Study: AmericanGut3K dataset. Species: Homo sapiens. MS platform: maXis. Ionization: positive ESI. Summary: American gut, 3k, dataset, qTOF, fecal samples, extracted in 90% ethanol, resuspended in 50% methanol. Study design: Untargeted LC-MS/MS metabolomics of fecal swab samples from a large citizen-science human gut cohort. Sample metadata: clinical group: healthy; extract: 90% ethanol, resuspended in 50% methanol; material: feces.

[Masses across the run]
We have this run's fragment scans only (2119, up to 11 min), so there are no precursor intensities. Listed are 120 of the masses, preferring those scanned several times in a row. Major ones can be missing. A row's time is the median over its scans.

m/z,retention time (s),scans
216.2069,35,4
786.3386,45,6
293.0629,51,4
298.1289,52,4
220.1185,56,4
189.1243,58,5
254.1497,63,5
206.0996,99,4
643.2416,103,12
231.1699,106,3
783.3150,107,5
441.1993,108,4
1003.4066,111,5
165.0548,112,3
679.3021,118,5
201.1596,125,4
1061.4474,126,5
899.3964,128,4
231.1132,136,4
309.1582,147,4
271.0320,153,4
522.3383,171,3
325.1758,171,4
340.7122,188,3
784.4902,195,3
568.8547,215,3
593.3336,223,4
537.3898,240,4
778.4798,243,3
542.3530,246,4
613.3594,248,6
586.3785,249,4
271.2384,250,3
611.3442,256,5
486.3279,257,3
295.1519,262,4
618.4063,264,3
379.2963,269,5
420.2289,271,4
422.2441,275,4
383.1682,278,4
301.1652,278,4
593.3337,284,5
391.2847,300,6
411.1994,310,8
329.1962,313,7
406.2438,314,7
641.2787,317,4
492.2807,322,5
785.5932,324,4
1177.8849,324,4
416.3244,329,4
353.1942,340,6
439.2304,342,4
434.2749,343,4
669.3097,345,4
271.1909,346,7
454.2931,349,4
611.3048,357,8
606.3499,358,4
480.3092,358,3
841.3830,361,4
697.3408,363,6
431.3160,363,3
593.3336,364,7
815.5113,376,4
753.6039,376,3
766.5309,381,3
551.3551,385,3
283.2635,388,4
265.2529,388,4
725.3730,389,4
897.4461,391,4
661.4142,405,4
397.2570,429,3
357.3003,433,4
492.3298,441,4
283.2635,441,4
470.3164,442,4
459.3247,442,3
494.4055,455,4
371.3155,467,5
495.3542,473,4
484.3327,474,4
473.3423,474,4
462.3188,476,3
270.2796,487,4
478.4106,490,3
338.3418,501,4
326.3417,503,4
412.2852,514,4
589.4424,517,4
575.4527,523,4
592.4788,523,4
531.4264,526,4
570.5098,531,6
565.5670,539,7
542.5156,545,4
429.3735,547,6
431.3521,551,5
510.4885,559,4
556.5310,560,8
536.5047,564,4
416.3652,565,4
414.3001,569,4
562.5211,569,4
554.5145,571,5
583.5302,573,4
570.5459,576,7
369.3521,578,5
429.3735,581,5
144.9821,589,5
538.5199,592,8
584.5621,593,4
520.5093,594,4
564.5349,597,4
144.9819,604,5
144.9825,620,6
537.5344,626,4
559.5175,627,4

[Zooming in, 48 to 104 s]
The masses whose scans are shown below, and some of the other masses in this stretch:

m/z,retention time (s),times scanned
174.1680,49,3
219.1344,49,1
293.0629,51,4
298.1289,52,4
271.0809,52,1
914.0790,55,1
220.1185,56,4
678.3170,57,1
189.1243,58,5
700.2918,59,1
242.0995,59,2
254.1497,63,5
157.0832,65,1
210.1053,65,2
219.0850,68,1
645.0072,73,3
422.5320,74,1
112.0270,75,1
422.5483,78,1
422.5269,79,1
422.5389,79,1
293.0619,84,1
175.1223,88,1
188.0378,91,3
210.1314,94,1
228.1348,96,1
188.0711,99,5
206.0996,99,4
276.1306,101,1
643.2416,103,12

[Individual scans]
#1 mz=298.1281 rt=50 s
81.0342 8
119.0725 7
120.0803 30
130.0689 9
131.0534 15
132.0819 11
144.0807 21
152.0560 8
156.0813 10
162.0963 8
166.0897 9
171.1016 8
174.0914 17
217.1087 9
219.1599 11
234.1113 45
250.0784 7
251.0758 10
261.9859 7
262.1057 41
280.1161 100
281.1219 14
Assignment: Best ion formula, uncertain: C14H20NO6+.

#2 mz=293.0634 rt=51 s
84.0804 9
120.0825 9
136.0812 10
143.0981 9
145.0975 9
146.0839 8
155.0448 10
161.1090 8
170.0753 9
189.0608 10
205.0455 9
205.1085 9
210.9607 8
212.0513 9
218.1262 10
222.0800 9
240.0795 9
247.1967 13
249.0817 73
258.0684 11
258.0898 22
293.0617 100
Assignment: Small ions: 155.0448 C6H7N2O3+, 145.0975 C6H13N2O2+, 84.0804 C5H10N+. Formula: undetermined. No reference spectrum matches.

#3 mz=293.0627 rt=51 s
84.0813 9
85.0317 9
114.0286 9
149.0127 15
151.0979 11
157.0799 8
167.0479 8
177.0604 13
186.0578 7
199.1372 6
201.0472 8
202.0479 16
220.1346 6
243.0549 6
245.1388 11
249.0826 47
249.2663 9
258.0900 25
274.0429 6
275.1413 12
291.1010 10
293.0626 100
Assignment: Small ions: 151.0979 C7H11N4+, 84.0813 C5H10N+. Possible markers: 84.0813 (lysine or pipecolate immonium). Formula: undetermined. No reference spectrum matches.

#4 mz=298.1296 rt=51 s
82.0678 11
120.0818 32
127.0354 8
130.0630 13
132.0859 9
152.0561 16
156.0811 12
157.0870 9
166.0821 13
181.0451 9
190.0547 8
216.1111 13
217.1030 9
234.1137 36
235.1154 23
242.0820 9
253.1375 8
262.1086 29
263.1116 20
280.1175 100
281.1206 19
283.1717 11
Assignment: Likely formula C14H19NO6 ([M+H]+, ion C14H20NO6+). (p = 0.89). Likely class: Carboxylic acids and derivatives. A better scan would help confirm this.
Structure candidates for C14H19NO6 [M+H]+, most likely first:
- O=C(O)C(Cc1ccccc1)NCC(=O)C(O)C(O)CO, p=11%
- not listed, p=89%
Peak formulas, by exact mass:
- 280.1175 C14H18NO5+
- 262.1086 C14H16NO4+
- 234.1137 C13H16NO3+
- 157.0870 C8H13O3+
- 156.0811 C11H10N+
- 152.0561 C4H10NO5+
- 120.0818 C8H10N+

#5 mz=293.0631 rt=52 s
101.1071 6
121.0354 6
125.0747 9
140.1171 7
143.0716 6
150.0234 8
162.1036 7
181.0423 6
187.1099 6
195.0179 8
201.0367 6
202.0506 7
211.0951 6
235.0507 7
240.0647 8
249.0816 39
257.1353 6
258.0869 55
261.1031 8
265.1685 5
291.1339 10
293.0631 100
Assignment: Small ions: 101.1071 C5H13N2+. Formula: undetermined. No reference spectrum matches.

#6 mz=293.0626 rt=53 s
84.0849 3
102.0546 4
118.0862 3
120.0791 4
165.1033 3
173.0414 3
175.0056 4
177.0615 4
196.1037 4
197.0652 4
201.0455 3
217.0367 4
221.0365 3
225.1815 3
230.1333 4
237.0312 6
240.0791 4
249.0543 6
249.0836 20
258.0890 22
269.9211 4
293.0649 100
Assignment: Small ions: 118.0862 C5H12NO2+. Formula: undetermined. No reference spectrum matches.

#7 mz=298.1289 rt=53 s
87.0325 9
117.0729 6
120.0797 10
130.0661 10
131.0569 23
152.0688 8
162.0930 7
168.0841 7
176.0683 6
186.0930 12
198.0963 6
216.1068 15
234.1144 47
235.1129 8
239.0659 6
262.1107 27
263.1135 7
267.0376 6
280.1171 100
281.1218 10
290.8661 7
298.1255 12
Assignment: Composition C14H20NO6+; not identified further. A better scan would help confirm this.

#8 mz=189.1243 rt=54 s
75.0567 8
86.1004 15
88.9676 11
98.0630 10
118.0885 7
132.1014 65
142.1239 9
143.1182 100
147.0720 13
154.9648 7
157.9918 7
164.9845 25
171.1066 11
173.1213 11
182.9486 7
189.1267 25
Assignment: Mass differences fit CH2O2 to 143.1182. Small ions: 143.1182 C7H15N2O+. Formula: undetermined. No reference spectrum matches.

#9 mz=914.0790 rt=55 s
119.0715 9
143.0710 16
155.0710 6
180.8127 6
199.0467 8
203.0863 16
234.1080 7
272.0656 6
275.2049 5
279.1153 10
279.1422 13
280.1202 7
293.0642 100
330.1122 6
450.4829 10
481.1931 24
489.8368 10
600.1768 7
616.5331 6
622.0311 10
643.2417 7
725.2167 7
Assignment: Small ions: 155.0710 C8H11O3+, 143.0710 C7H11O3+. Formula: undetermined. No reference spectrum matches.

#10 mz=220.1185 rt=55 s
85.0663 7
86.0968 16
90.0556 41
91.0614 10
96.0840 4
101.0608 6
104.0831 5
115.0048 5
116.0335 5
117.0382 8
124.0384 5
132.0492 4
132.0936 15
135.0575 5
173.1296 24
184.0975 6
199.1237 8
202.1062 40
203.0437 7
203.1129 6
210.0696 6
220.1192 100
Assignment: Composition C9H18NO5+; not identified further.

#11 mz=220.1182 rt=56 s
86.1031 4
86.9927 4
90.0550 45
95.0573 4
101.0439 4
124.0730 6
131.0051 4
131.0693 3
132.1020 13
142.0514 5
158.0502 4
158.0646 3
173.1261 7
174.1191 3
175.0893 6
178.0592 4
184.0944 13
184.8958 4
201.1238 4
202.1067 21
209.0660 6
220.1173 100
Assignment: Tentatively pantothenic acid, CC(C)(CO)C(O)C(=O)NCCC(=O)O (C9H17NO5, [M+H]+).

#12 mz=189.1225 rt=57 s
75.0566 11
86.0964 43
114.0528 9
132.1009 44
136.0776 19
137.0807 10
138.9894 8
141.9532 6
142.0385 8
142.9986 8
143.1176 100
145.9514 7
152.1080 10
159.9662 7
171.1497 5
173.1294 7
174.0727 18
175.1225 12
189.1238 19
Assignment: Mass differences fit CH2O2 to 143.1176. Small ions: 86.0964 C5H12N+. Possible markers: 86.0964 (leucine or isoleucine immonium). Formula: undetermined. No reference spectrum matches.

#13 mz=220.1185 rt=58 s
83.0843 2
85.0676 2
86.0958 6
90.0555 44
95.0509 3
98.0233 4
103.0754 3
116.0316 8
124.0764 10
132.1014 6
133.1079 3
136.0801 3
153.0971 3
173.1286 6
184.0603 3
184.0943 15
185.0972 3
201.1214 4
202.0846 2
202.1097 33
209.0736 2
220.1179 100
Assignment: Likely pantothenic acid, CC(C)(CO)C(O)C(=O)NCCC(=O)O (C9H17NO5, [M+H]+). A better scan would help confirm this. (p = 0.86).
Structure candidates for C9H17NO5 [M+H]+, most likely first:
- pantothenic acid, CC(C)(CO)C(O)C(=O)NCCC(=O)O, p=86%
- not listed, p=14%
Peak formulas, by exact mass:
- 220.1179 C9H18NO5+ precursor
- 132.1014 C6H14NO2+
- 124.0764 C7H10NO+
- 103.0754 C5H11O2+ (*C(O)C(C)(C)CO)
- 98.0233 C4H4NO2+
- 90.0555 C3H8NO2+
- 86.0958 C5H12N+

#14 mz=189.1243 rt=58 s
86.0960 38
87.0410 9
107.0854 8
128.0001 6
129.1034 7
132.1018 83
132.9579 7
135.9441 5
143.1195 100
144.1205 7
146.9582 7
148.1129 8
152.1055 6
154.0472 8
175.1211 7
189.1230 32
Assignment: Mass differences fit CH2O2 to 143.1195. Small ions: 132.1018 C6H14NO2+, 107.0854 C8H11+. Formula: undetermined. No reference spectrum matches.

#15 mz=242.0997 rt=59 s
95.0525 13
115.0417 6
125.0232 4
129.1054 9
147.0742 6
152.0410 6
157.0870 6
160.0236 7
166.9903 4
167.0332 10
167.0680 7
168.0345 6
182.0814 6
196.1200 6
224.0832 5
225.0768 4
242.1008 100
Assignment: Comes out with scan 13, and the two masses fit one molecule, C9H17NO5, as [M+H]+ there and [M+Na]+ here. The ion is then C9H17NNaO5+.

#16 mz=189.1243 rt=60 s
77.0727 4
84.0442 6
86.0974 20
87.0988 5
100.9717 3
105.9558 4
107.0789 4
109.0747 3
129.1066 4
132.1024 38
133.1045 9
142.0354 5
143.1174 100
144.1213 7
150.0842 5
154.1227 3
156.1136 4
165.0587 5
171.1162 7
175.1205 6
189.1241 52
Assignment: Small ions: 132.1024 C6H14NO2+, 84.0442 C4H6NO+. Formula: undetermined. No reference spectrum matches.

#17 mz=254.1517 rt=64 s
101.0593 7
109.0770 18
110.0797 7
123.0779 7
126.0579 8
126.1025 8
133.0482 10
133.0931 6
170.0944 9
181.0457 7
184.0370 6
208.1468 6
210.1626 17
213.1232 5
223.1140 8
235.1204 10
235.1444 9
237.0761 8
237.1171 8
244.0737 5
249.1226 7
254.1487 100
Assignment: Mass differences fit CO2 to 210.1626, CH2O2 to 208.1468. Small ions: 126.1025 C6H12N3+. Formula: undetermined. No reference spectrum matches.

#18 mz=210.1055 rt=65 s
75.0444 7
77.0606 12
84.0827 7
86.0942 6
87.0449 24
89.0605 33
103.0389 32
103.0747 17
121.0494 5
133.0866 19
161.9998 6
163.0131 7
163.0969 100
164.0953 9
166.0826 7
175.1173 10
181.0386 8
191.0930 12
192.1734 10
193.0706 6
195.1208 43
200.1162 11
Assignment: Formula: undetermined. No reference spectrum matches.

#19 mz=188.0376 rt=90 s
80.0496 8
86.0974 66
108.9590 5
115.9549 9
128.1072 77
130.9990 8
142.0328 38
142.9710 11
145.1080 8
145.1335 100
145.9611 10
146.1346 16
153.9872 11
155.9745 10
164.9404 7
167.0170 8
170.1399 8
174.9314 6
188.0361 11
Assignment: Mass differences fit CH2O2 to 142.0328. Small ions: 80.0496 C5H6N+. Formula: undetermined. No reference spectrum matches.

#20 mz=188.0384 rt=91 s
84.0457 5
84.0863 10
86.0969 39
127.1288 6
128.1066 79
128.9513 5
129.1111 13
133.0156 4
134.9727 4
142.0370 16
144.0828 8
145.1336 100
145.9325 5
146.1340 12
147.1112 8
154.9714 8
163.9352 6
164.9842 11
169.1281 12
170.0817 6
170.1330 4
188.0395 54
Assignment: Formula: undetermined. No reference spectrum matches.

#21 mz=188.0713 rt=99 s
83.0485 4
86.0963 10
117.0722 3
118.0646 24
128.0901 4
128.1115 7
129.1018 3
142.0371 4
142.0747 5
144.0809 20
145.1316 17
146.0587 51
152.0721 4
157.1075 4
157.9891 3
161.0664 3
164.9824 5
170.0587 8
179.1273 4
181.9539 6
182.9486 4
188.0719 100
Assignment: Composition C11H10NO2+; not identified further. A better scan would help confirm this.

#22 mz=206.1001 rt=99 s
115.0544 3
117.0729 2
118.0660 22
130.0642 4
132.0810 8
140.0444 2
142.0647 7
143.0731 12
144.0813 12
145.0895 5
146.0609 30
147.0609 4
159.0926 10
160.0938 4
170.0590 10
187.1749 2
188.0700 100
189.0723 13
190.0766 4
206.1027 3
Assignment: Likely Tryptophan, NC(Cc1c[nH]c2ccccc12)C(=O)O (C11H12N2O2, [M+H]+). (p = 0.75) Likely class: Indoles and derivatives. The selected precursor is its M+1 isotope peak.

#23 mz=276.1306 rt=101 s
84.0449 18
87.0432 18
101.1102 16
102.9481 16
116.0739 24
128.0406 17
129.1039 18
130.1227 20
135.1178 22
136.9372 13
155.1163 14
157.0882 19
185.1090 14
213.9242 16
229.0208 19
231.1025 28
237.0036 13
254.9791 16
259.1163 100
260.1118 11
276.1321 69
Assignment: Small ions: 130.1227 C7H16NO+, 84.0449 C4H6NO+. Possible markers: 84.0449 (glutamate or glutamine fragment). Formula: undetermined. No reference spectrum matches.

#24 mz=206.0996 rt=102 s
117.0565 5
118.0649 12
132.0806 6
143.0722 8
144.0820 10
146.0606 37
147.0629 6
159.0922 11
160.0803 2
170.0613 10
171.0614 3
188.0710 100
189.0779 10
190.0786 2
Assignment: Small ions: 132.0806 C9H10N+, 118.0649 C8H8N+. Formula: undetermined. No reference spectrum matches.

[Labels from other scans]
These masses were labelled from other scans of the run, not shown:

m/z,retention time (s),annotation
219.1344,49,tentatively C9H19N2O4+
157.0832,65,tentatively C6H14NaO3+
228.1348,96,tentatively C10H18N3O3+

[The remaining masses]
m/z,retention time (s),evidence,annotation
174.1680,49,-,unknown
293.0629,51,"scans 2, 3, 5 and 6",unknown
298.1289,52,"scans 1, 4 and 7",probably C14H19NO6 [M+H]+
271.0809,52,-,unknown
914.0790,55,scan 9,unknown
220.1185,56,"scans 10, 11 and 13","likely pantothenic acid, C9H17NO5 [M+H]+"
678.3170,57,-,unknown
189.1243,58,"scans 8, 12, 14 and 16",unknown
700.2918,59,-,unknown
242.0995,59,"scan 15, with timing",probably [M+Na]+ of the molecule that gives 220.1185 (likely pantothenic acid)
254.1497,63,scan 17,unknown
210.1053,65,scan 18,unknown
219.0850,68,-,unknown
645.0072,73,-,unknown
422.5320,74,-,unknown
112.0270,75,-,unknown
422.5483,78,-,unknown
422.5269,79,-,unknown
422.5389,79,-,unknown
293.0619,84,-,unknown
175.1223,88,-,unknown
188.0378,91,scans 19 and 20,unknown
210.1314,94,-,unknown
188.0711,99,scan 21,probably C11H10NO2+
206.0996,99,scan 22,perhaps an isotope peak of C11H13N2O2+
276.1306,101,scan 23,unknown
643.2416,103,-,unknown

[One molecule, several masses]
- At 56 s, 2 masses probably come from one molecule, likely pantothenic acid (C9H17NO5): 220.1185 [M+H]+ and 242.0995 [M+Na]+.